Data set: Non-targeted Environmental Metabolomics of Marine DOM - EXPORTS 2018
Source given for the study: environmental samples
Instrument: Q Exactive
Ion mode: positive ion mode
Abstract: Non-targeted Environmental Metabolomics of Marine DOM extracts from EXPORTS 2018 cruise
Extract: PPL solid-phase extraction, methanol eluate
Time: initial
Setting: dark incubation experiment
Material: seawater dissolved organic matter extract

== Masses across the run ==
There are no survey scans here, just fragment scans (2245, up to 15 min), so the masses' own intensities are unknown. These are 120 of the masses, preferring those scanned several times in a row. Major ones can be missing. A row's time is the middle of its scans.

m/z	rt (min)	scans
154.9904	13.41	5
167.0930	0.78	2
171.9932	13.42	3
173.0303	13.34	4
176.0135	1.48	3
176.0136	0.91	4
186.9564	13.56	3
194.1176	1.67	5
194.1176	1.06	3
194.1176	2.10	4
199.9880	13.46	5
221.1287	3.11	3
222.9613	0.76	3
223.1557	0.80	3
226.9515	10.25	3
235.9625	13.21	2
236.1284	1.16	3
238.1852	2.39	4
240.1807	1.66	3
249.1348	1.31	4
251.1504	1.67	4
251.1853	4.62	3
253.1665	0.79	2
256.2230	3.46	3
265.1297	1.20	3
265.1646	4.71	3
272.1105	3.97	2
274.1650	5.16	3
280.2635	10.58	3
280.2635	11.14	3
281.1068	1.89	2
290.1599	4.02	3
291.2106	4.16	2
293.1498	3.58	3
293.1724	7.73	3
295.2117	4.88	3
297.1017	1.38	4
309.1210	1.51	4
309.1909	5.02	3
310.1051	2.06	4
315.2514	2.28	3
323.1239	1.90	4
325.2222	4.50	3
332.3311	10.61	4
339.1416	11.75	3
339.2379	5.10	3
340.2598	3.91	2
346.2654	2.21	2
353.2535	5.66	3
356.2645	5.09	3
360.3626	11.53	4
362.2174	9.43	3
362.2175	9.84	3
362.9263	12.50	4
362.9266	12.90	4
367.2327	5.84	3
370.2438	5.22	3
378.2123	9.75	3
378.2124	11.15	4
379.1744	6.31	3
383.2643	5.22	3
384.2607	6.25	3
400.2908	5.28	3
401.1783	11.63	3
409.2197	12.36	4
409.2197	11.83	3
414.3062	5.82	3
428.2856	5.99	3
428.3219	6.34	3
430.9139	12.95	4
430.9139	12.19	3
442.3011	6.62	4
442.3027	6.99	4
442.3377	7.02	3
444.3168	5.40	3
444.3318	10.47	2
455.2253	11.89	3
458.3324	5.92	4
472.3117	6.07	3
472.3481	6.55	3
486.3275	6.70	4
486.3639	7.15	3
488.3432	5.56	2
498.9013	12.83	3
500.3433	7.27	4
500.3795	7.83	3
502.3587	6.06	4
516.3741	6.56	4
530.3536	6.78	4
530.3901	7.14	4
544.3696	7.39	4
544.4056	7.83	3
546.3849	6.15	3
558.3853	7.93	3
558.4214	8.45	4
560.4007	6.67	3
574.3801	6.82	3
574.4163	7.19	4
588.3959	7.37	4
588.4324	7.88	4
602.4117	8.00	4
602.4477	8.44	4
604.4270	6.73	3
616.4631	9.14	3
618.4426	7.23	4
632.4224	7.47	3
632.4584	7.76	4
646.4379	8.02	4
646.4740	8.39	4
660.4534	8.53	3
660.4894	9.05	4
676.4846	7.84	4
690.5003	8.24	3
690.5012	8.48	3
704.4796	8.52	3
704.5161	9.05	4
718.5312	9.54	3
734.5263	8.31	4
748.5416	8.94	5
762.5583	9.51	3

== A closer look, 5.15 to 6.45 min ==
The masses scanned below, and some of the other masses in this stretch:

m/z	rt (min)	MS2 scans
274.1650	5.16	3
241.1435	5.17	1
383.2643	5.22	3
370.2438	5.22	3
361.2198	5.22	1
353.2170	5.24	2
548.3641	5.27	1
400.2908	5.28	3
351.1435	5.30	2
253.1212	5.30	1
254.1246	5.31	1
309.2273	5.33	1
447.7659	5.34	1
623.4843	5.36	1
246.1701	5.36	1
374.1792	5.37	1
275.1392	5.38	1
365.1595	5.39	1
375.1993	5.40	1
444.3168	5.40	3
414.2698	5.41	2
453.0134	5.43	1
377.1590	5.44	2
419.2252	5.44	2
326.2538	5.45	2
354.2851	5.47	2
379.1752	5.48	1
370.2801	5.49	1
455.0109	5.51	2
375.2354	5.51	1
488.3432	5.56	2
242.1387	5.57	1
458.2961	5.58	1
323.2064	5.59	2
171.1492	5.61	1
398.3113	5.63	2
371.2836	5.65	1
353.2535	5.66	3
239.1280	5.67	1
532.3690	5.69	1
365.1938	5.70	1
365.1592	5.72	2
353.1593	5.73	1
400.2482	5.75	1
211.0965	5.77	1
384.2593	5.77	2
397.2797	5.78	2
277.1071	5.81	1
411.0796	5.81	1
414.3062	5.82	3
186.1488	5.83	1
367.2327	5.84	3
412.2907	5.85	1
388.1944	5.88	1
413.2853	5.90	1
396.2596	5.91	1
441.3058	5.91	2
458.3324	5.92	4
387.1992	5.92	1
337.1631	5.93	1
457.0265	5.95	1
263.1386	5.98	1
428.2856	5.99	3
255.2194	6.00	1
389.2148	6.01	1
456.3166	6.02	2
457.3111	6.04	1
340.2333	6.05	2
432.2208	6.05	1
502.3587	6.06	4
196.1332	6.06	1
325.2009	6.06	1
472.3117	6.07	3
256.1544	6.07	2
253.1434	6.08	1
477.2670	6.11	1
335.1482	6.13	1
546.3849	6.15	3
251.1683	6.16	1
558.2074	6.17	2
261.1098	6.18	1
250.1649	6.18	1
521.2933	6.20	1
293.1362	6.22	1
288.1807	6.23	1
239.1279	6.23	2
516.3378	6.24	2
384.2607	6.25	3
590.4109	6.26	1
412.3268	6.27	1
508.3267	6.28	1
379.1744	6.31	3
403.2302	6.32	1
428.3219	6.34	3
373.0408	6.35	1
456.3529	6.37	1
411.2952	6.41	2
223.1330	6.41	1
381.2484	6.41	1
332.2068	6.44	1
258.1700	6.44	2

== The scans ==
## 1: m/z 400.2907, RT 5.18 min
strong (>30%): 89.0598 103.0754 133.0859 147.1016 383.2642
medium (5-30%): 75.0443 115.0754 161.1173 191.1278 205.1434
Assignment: Ion C18H42NO8+, likely [M+NH4]+ of C18H38O8; structure open. Confidence 0.84. Class: Organooxygen compounds.
Peak assignments: 383.2642: C18H39O8+ (loss of NH3) | 205.1434: C10H21O4+ | 191.1278: C9H19O4+ | 161.1173: C8H17O3+ | 147.1016: C7H15O3+ | 133.0859: C6H13O3+ | 115.0754: C6H11O2+ | 103.0754: C5H11O2+ | 89.0598: C4H9O2+ | 75.0443: C3H7O2+

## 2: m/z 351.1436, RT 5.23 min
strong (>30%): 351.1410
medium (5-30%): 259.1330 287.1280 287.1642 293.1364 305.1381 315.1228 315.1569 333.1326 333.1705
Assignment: Losses from the precursor: H2O to 333.1326, 2 H2O to 315.1228, CH2O2 to 305.1381, CH2O2 + H2O to 287.1280.

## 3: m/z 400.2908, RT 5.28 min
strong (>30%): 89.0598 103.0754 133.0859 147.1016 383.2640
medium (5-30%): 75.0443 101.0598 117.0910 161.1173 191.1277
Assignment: Ion C18H42NO8+, likely [M+NH4]+ of C18H38O8; structure open. Confidence 0.84. Class: Organooxygen compounds.
Peak assignments: 383.2640: C18H39O8+ (loss of NH3) | 191.1277: C9H19O4+ | 161.1173: C8H17O3+ | 147.1016: C7H15O3+ | 133.0859: C6H13O3+ | 117.0910: C6H13O2+ | 103.0754: C5H11O2+ | 101.0598: C5H9O2+ | 89.0598: C4H9O2+ | 75.0443: C3H7O2+

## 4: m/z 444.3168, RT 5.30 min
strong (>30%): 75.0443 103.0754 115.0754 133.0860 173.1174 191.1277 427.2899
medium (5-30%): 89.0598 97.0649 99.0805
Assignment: Ion C20H46NO9+, likely [M+NH4]+ of C20H42O9; structure open. Confidence 0.97. Class: Organooxygen compounds.
Peak assignments: 427.2899: C20H43O9+ (loss of NH3) | 191.1277: C9H19O4+ | 173.1174: C9H17O3+ | 133.0860: C6H13O3+ | 115.0754: C6H11O2+ | 103.0754: C5H11O2+ | 99.0805: C6H11O+ | 97.0649: C6H9O+ | 89.0598: C4H9O2+ | 75.0443: C3H7O2+

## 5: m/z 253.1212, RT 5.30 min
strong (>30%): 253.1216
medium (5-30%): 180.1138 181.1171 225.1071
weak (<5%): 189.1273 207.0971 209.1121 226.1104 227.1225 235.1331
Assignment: No annotation.

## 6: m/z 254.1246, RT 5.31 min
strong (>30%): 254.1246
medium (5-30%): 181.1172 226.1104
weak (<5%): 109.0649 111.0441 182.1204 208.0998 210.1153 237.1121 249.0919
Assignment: Low-mass fragments fit 109.0649 C7H9O+.

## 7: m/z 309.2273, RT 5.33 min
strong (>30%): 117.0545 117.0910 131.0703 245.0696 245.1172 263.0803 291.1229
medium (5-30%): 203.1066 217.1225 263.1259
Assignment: Tentative composition C15H33O6+.

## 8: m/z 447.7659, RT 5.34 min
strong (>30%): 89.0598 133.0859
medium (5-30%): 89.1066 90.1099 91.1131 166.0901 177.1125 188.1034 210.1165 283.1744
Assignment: Low-mass fragments fit 133.0859 C6H13O3+, 89.0598 C4H9O2+. Often a marker: 133.0859 (polyethylene glycol unit), 89.0598 (polyethylene glycol unit); isomers are possible.

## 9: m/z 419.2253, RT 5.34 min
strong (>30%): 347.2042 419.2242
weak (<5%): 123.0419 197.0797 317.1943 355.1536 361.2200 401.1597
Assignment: Ion C18H36NaO9+, likely [M+Na]+ of C18H36O9; structure open. Confidence 0.94.
Peak assignments: 419.2242: C18H36NaO9+ (precursor) | 347.2042: C15H32NaO7+ (loss of C3H4O2)

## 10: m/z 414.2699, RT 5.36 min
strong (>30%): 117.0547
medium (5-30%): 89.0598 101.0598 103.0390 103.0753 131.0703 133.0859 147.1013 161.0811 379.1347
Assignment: Elutes with scan 9, and together they fit one molecule, C18H36O9, as [M+Na]+ there and [M+NH4]+ here. So this ion is probably C18H40NO9+.
Candidates for C18H36O9 [M+NH4]+, with the chance of each: COC(=O)COCCOCCOCCOCCOCCOCCOC(C)C: 0.19 | CCOCCOCCOCCOCCOCCOCCOCCC(=O)OC: 0.08 | other: 0.73
Peak assignments: 161.0811: C7H13O4+ | 147.1013: C7H15O3+ | 133.0859: C6H13O3+ | 131.0703: C6H11O3+ | 117.0547: C5H9O3+ | 103.0753: C5H11O2+ | 103.0390: C4H7O3+ | 101.0598: C5H9O2+ | 89.0598: C4H9O2+

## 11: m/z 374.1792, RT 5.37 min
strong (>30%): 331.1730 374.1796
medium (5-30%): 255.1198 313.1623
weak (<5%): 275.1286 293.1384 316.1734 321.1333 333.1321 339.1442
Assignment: Candidate ion formulas, none certain: C21H28NO3S+ 0.32. Losses from the precursor: HNCO to 331.1730.

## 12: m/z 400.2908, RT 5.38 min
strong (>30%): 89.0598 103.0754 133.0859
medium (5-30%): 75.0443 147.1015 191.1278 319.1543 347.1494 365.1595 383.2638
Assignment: Ion C18H42NO8+, likely [M+NH4]+ of C18H38O8; structure open. Confidence 0.94.
Peak assignments: 383.2638: C18H39O8+ (loss of NH3) | 191.1278: C9H19O4+ | 147.1015: C7H15O3+ | 133.0859: C6H13O3+ | 103.0754: C5H11O2+ | 89.0598: C4H9O2+ | 75.0443: C3H7O2+

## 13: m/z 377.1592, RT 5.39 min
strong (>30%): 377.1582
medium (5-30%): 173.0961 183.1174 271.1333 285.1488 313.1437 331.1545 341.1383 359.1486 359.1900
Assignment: The ion is C20H25O7+. Confidence 1.00.
Peak assignments: 377.1582: C20H25O7+ (precursor) | 359.1486: C20H23O6+ (loss of H2O) | 341.1383: C20H21O5+ (loss of 2 H2O) | 331.1545: C19H23O5+ (loss of CH2O2) | 313.1437: C19H21O4+ (loss of CH2O2 + H2O) | 285.1488: C18H21O3+ (loss of C2H4O4) | 271.1333: C17H19O3+ | 183.1174: C14H15+ | 173.0961: C12H13O+

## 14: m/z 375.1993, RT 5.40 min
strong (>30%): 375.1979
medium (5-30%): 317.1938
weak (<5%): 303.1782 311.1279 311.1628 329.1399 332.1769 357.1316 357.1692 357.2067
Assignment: Tentative composition C16H32NaO8+. Confidence 0.59.
Peak assignments: 375.1979: C16H32NaO8+ (precursor) | 317.1938: C14H30NaO6+ (loss of C2H2O2) | 303.1782: C13H28NaO6+ (loss of C3H4O2)

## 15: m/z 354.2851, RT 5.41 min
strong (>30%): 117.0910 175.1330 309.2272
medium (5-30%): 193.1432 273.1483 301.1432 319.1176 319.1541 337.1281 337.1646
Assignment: Ion C17H40NO6+, likely [M+NH4]+ of C17H36O6; structure open. A better scan would help confirm this. Confidence 0.82.
Peak assignments: 309.2272: C15H33O6+ (loss of C2H7N) | 193.1432: C9H21O4+ | 175.1330: C9H19O3+ | 117.0910: C6H13O2+

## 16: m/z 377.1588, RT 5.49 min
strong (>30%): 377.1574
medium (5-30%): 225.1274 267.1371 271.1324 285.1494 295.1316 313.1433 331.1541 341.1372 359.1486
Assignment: Candidate ion formulas, none certain: C20H25O7+ 0.85. If right, neutral C20H24O7, [M+H]+. Assuming C20H25O7+: assigned product ions: 359.1486 C20H23O6+, 331.1541 C19H23O5+, 313.1433 C19H21O4+, 285.1494 C18H21O3+, 271.1324 C17H19O3+, 225.1274 C16H17O+. Losses from the precursor: H2O to 359.1486, 2 H2O to 341.1372, CH2O2 to 331.1541, CH2O2 + H2O to 313.1433.

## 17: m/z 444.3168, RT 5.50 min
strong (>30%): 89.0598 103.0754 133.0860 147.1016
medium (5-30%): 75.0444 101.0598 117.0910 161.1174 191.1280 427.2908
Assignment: Ion C20H46NO9+, likely [M+NH4]+ of C20H42O9; structure open. Confidence 0.91. Class: Organooxygen compounds.
Peak assignments: 427.2908: C20H43O9+ (loss of NH3) | 191.1280: C9H19O4+ | 161.1174: C8H17O3+ | 147.1016: C7H15O3+ | 133.0860: C6H13O3+ | 117.0910: C6H13O2+ | 103.0754: C5H11O2+ | 101.0598: C5H9O2+ | 89.0598: C4H9O2+ | 75.0444: C3H7O2+

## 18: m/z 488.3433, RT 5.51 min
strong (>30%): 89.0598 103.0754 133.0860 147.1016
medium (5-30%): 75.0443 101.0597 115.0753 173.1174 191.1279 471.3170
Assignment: Ion C22H50NO10+, likely [M+NH4]+ of C22H46O10; structure open. Confidence 0.93.
Candidates for C22H46O10 [M+NH4]+, with the chance of each: CCCOCCOCCOCCOCCOCCOCCOCCOCCOCCOC: 0.28 | COCCOCCOCCOCCOCCOCCOCCOCCOCCOC(C)C: 0.11 | other: 0.61
Peak assignments: 471.3170: C22H47O10+ (loss of NH3) | 191.1279: C9H19O4+ | 173.1174: C9H17O3+ | 147.1016: C7H15O3+ | 133.0860: C6H13O3+ | 115.0753: C6H11O2+ | 103.0754: C5H11O2+ | 101.0597: C5H9O2+ | 89.0598: C4H9O2+ | 75.0443: C3H7O2+

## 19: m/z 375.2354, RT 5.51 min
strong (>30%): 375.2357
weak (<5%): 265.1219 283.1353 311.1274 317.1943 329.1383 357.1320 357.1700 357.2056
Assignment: The ion is C17H36NaO7+. This ion alone may not settle the call.

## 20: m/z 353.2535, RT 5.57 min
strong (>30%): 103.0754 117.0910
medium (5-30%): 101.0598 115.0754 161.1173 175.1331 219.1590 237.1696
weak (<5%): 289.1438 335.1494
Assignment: Ion C17H37O7+, likely [M+H]+ of C17H36O7; structure open. Confidence 0.98.
Peak assignments: 237.1696: C11H25O5+ | 219.1590: C11H23O4+ | 175.1331: C9H19O3+ | 161.1173: C8H17O3+ | 117.0910: C6H13O2+ | 115.0754: C6H11O2+ | 103.0754: C5H11O2+ | 101.0598: C5H9O2+

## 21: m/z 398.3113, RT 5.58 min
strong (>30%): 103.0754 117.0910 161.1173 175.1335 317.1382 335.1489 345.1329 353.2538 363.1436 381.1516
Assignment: Ion C19H44NO7+, likely [M+NH4]+ of C19H40O7; structure open. Confidence 0.74.
Peak assignments: 353.2538: C17H37O7+ (loss of C2H7N) | 175.1335: C9H19O3+ | 161.1173: C8H17O3+ | 117.0910: C6H13O2+ | 103.0754: C5H11O2+

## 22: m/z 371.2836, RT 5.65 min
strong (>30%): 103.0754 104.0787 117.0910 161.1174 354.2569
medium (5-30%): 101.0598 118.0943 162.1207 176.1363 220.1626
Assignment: Tentative composition C17H40NO7+. What was isolated is the M+1 isotope of that ion. Confidence 0.63.

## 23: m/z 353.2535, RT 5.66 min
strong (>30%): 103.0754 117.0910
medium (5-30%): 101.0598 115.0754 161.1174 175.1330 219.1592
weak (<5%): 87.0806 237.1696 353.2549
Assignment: Ion C17H37O7+, likely [M+H]+ of C17H36O7; structure open. Confidence 0.98. Class: Organooxygen compounds.
Candidates for C17H36O7 [M+H]+, with the chance of each: CC(O)COC(C)COC(C)COC(C)COC(C)COCCO (in silico): 0.06 | CC(CO)OCC(C)OCC(C)OCC(C)OCC(C)OCCO (in silico): 0.06 | other: 0.88
Peak assignments: 353.2549: C17H37O7+ (precursor) | 219.1592: C11H23O4+ | 175.1330: C9H19O3+ | 161.1174: C8H17O3+ | 117.0910: C6H13O2+ | 115.0754: C6H11O2+ | 103.0754: C5H11O2+ | 101.0598: C5H9O2+

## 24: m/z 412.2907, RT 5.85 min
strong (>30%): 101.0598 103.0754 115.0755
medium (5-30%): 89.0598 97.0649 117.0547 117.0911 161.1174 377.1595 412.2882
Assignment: Ion C19H42NO8+, likely [M+NH4]+ of C19H38O8; structure open. Confidence 0.82.
Peak assignments: 412.2882: C19H42NO8+ (precursor) | 161.1174: C8H17O3+ | 117.0911: C6H13O2+ | 117.0547: C5H9O3+ | 115.0755: C6H11O2+ | 103.0754: C5H11O2+ | 101.0598: C5H9O2+ | 97.0649: C6H9O+ | 89.0598: C4H9O2+

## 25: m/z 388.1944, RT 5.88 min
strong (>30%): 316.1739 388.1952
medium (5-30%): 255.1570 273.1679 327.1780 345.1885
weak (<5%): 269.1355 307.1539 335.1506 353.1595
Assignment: Tentative composition C16H31NNaO8+. Confidence 0.56.
Peak assignments: 388.1952: C16H31NNaO8+ (precursor) | 345.1885: C15H30NaO7+ (loss of HNCO) | 327.1780: C15H28NaO6+ (loss of CH3NO2) | 316.1739: C13H27NNaO6+ (loss of C3H4O2) | 273.1679: C12H26NaO5+ | 269.1355: C12H22NaO5+ | 255.1570: C12H24NaO4+

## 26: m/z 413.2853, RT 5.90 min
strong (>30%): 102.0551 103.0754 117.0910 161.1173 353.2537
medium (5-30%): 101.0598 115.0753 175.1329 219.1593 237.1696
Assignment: Candidate ion formulas, none certain: C18H41N2O8+ 0.85. Assuming C18H41N2O8+: assigned ions: 353.2537 C17H37O7+, 237.1696 C11H25O5+, 219.1593 C11H23O4+, 175.1329 C9H19O3+, 161.1173 C8H17O3+, 117.0910 C6H13O2+, 115.0753 C6H11O2+, 103.0754 C5H11O2+, 102.0551 C4H8NO2+, 101.0598 C5H9O2+.

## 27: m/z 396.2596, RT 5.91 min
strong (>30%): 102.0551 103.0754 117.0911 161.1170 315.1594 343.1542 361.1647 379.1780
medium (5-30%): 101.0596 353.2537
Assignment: Tentative composition C18H38NO8+.

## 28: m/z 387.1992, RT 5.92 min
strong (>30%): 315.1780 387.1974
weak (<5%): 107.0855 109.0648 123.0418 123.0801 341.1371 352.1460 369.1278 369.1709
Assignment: Candidate ion formulas, none certain: C17H32NaO8+ 0.17; C23H31O3S+ 0.08.

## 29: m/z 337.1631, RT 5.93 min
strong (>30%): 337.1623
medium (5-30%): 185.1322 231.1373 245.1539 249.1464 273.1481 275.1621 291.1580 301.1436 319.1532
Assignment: Losses from the precursor: H2O to 319.1532, CH2O2 to 291.1580, CH2O2 + H2O to 273.1481.

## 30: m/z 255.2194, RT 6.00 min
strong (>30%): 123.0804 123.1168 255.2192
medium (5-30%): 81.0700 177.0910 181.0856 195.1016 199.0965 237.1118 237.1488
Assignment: No annotation.

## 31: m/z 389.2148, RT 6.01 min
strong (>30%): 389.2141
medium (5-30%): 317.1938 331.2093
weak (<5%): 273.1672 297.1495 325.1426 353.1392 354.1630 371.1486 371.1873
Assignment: Ion C17H34NaO8+, likely [M+Na]+ of C17H34O8; structure open. Confidence 0.85.
Candidates for C17H34O8 [M+Na]+, with the chance of each: CCCCOCCOCCOCCOCCOCCOCCC(=O)O: 0.23 | CC(O)COC(C)COC(C)COC(C)COC(C)COCC(=O)O (in silico): 0.07 | other: 0.70
Peak assignments: 389.2141: C17H34NaO8+ (precursor) | 331.2093: C15H32NaO6+ (loss of C2H2O2) | 317.1938: C14H30NaO6+ (loss of C3H4O2) | 273.1672: C12H26NaO5+

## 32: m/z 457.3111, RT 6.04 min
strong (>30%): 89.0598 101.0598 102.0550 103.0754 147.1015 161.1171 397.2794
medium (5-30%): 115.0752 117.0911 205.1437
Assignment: Low-mass fragments fit 161.1171 C8H17O3+, 147.1015 C7H15O3+, 117.0911 C6H13O2+, 115.0752 C6H11O2+, 103.0754 C5H11O2+, 102.0550 C4H8NO2+, 101.0598 C5H9O2+, 89.0598 C4H9O2+. Often a marker: 89.0598 (polyethylene glycol unit); isomers are possible.

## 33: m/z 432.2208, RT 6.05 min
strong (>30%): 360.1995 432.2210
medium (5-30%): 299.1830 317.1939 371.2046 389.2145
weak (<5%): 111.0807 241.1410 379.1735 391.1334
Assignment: Candidate ion formulas, none certain: C24H34NO4S+ 0.25; C18H35NNaO9+ 0.15. Losses from the precursor: HNCO to 389.2145.

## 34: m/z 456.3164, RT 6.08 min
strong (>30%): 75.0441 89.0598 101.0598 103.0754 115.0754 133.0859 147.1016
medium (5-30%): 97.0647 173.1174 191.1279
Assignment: Ion C21H46NO9+, likely [M+NH4]+ of C21H42O9; structure open. A better scan would help confirm this. Confidence 0.91.
Peak assignments: 191.1279: C9H19O4+ | 173.1174: C9H17O3+ | 147.1016: C7H15O3+ | 133.0859: C6H13O3+ | 115.0754: C6H11O2+ | 103.0754: C5H11O2+ | 101.0598: C5H9O2+ | 97.0647: C6H9O+ | 89.0598: C4H9O2+ | 75.0441: C3H7O2+

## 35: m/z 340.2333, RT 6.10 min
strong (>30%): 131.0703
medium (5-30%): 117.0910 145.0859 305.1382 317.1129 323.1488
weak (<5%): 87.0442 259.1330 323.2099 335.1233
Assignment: Ion C15H34NO7+, likely [M+NH4]+ of C15H30O7; structure open. A better scan would help confirm this. Confidence 0.90.
Peak assignments: 145.0859: C7H13O3+ | 131.0703: C6H11O3+ | 117.0910: C6H13O2+

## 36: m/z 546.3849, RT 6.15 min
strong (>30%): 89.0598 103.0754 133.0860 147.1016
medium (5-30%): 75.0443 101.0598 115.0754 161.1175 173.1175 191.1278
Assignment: Tentative composition C25H56NO11+. Confidence 0.61.
Candidates for C25H52O11 [M+NH4]+, with the chance of each: CCCCOCCOCCOCCOCCOCCOCCOCCOCCOCCOCCOC: 0.24 | other: 0.76
Peak assignments: 191.1278: C9H19O4+ | 173.1175: C9H17O3+ | 161.1175: C8H17O3+ | 147.1016: C7H15O3+ | 133.0860: C6H13O3+ | 115.0754: C6H11O2+ | 103.0754: C5H11O2+ | 101.0598: C5H9O2+ | 89.0598: C4H9O2+ | 75.0443: C3H7O2+

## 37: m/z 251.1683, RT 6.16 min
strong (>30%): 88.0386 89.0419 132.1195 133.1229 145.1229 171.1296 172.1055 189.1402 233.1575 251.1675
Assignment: Losses from the precursor: H2O to 233.1575. Low-mass fragments fit 133.1229 C7H17O2+.

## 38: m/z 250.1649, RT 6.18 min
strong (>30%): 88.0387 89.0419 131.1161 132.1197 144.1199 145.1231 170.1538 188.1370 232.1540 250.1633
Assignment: Tentative composition C11H24NO5+.

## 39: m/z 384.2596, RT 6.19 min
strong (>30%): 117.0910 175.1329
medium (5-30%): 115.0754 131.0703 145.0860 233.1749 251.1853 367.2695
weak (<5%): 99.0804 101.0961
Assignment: Ion C17H38NO8+, likely [M+NH4]+ of C17H34O8; structure open. A better scan would help confirm this. Confidence 0.86.
Peak assignments: 251.1853: C12H27O5+ | 233.1749: C12H25O4+ | 175.1329: C9H19O3+ | 145.0860: C7H13O3+ | 131.0703: C6H11O3+ | 117.0910: C6H13O2+ | 115.0754: C6H11O2+

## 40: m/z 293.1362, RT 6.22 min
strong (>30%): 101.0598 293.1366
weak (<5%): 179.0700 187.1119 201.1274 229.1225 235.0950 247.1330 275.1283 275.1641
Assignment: Tentative composition C14H22NaO5+. Confidence 0.69.
Peak assignments: 293.1366: C14H22NaO5+ (precursor) | 201.1274: C14H17O+ | 101.0598: C5H9O2+

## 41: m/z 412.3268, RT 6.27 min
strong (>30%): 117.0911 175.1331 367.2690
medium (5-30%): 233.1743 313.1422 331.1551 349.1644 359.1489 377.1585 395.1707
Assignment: Ion C20H46NO7+, likely [M+NH4]+ of C20H42O7; structure open. Confidence 0.86.
Candidates for C20H42O7 [M+NH4]+, with the chance of each: CCOCC(C)OCC(C)OCC(C)OCC(C)OCC(C)OCC(C)O: 0.07 | CCOC(C)COC(C)COC(C)COC(C)COC(C)COC(C)CO: 0.05 | other: 0.88
Peak assignments: 367.2690: C18H39O7+ (loss of C2H7N) | 175.1331: C9H19O3+ | 117.0911: C6H13O2+

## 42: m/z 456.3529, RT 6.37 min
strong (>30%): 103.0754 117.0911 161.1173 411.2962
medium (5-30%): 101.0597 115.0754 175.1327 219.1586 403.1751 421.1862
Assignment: Losses from the precursor: C2H7N to 411.2962. Low-mass fragments fit 161.1173 C8H17O3+, 117.0911 C6H13O2+, 115.0754 C6H11O2+, 103.0754 C5H11O2+, 101.0597 C5H9O2+.

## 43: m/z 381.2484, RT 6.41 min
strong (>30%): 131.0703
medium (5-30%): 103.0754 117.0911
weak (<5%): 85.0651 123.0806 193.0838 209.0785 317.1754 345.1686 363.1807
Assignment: Ion C18H37O8+, likely [M+H]+ of C18H36O8; structure open. Confidence 0.84.
Candidates for C18H36O8 [M+H]+, with the chance of each: CC(O)COC(C)COC(C)COC(C)COC(C)COC(C)C(=O)O (in silico): 0.08 | CC(O)COC(C)COC(C)COC(C)C(=O)OC(C)COC(C)CO: 0.04 | other: 0.88
Peak assignments: 131.0703: C6H11O3+ | 117.0911: C6H13O2+ | 103.0754: C5H11O2+

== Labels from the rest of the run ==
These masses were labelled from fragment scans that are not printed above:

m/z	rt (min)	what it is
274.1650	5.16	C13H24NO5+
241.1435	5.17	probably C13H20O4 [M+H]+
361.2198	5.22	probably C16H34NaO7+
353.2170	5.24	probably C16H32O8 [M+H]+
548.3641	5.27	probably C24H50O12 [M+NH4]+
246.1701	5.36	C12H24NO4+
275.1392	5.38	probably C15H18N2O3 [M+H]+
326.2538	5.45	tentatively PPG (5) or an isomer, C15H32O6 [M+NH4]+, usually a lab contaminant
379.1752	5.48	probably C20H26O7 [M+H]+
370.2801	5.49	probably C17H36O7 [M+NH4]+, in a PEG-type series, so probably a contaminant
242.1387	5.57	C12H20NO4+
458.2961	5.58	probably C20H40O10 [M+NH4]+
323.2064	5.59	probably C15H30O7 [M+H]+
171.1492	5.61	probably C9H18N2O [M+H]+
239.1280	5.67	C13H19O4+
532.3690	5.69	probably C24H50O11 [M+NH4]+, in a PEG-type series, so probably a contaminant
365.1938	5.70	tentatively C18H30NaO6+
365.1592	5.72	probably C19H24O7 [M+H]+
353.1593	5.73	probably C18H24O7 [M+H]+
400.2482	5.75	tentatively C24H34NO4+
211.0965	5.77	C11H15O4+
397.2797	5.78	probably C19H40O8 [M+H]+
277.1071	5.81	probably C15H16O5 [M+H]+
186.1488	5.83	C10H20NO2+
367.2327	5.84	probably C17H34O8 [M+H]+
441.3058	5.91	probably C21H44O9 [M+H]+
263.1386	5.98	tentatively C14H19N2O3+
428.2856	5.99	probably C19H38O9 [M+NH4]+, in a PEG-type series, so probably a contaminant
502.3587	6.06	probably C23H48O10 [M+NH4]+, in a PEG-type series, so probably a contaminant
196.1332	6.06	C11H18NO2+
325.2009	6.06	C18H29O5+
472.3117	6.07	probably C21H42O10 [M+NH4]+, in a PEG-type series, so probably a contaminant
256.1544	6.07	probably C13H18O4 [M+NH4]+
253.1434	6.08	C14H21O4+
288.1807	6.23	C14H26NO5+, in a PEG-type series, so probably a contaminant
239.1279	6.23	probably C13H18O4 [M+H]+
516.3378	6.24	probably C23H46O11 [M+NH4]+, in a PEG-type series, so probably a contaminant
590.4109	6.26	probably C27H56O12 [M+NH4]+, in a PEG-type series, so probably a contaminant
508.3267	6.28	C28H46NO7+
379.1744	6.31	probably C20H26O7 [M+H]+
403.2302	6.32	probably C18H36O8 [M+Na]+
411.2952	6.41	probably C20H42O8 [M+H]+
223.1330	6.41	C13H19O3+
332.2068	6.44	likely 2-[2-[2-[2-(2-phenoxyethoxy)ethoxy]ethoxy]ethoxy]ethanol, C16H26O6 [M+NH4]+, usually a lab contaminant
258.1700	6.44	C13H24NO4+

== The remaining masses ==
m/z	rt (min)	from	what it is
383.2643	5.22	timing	probably [M+H]+ of the molecule that gives 400.2908 (C18H38O8), in a PEG-type series, so probably a contaminant
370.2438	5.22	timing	probably [M+NH4]+ of the molecule that gives 353.2170 (C16H32O8)
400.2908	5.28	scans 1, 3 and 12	probably C18H38O8 [M+NH4]+, in a PEG-type series, so probably a contaminant
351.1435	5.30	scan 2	unknown
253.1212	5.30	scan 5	unknown
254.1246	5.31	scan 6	unknown
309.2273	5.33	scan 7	tentatively C15H33O6+
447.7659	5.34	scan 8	unknown
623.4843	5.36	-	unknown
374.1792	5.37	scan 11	unknown
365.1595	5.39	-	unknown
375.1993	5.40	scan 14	tentatively C16H32NaO8+
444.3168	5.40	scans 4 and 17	probably C20H42O9 [M+NH4]+, in a PEG-type series, so probably a contaminant
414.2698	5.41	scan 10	probably C18H36O9 [M+NH4]+
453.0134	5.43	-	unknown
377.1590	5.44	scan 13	C20H25O7+
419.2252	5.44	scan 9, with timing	probably [M+Na]+ of the molecule that gives 414.2698 (C18H36O9)
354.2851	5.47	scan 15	probably C17H36O6 [M+NH4]+
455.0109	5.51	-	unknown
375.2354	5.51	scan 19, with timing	probably [M+Na]+ of the molecule that gives 370.2801 (C17H36O7), in a PEG-type series, so probably a contaminant
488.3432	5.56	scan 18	probably C22H46O10 [M+NH4]+, in a PEG-type series, so probably a contaminant
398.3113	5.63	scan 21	probably C19H40O7 [M+NH4]+
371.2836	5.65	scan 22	perhaps an isotope peak of C17H40NO7+
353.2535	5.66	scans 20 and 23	probably C17H36O7 [M+H]+
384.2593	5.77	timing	probably [M+NH4]+ of the molecule that gives 367.2327 (C17H34O8)
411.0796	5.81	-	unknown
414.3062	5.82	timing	probably [M+NH4]+ of the molecule that gives 397.2797 (C19H40O8)
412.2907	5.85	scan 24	probably C19H38O8 [M+NH4]+
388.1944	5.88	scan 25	tentatively C16H31NNaO8+
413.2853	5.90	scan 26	unknown
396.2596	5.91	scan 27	tentatively C18H38NO8+
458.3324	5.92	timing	probably [M+NH4]+ of the molecule that gives 441.3058 (C21H44O9)
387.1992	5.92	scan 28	unknown
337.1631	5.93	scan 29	unknown
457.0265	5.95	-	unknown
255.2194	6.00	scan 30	unknown
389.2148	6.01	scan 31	probably C17H34O8 [M+Na]+
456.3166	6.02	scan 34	probably C21H42O9 [M+NH4]+
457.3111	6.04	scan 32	unknown
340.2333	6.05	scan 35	probably C15H30O7 [M+NH4]+, in a PEG-type series, so probably a contaminant
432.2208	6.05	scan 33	unknown
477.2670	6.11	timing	probably [M+Na]+ of the molecule that gives 472.3117 (C21H42O10), in a PEG-type series, so probably a contaminant
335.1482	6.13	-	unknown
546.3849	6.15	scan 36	tentatively C25H56NO11+, in a PEG-type series, so probably a contaminant
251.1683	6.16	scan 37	unknown
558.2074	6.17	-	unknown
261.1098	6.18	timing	probably [M+Na]+ of the molecule that gives 239.1279 (C13H18O4)
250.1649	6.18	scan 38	tentatively C11H24NO5+
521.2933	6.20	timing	probably [M+Na]+ of the molecule that gives 516.3378 (C23H46O11), in a PEG-type series, so probably a contaminant
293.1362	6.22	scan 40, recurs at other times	tentatively C14H22NaO5+ (perhaps background, or a peak's tail)
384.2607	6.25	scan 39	probably C17H34O8 [M+NH4]+, in a PEG-type series, so probably a contaminant
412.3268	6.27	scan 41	probably C20H42O7 [M+NH4]+
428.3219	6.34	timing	probably [M+NH4]+ of the molecule that gives 411.2952 (C20H42O8)
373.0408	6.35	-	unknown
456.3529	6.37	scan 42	unknown
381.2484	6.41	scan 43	probably C18H36O8 [M+H]+

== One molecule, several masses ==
- At 5.24 min, 2 masses probably come from one molecule, C16H32O8: 353.2170 [M+H]+ and 370.2438 [M+NH4]+.
- At 5.28 min, 2 masses probably come from one molecule, C18H38O8, in a PEG-type series, so probably a contaminant: 400.2908 [M+NH4]+ and 383.2643 [M+H]+.
- At 5.41 min, 2 masses probably come from one molecule, C18H36O9: 414.2698 [M+NH4]+ and 419.2252 [M+Na]+.
- At 5.49 min, 2 masses probably come from one molecule, C17H36O7, in a PEG-type series, so probably a contaminant: 370.2801 [M+NH4]+ and 375.2354 [M+Na]+.
- At 5.78 min, 2 masses probably come from one molecule, C19H40O8: 397.2797 [M+H]+ and 414.3062 [M+NH4]+.
- At 5.84 min, 2 masses probably come from one molecule, C17H34O8: 367.2327 [M+H]+ and 384.2593 [M+NH4]+.
- At 5.91 min, 2 masses probably come from one molecule, C21H44O9: 441.3058 [M+H]+ and 458.3324 [M+NH4]+.
- At 6.07 min, 2 masses probably come from one molecule, C21H42O10, in a PEG-type series, so probably a contaminant: 472.3117 [M+NH4]+ and 477.2670 [M+Na]+.
- At 6.23 min, 2 masses probably come from one molecule, C13H18O4: 239.1279 [M+H]+ and 261.1098 [M+Na]+.
- At 6.24 min, 2 masses probably come from one molecule, C23H46O11, in a PEG-type series, so probably a contaminant: 516.3378 [M+NH4]+ and 521.2933 [M+Na]+.
- At 6.41 min, 2 masses probably come from one molecule, C20H42O8: 411.2952 [M+H]+ and 428.3219 [M+NH4]+.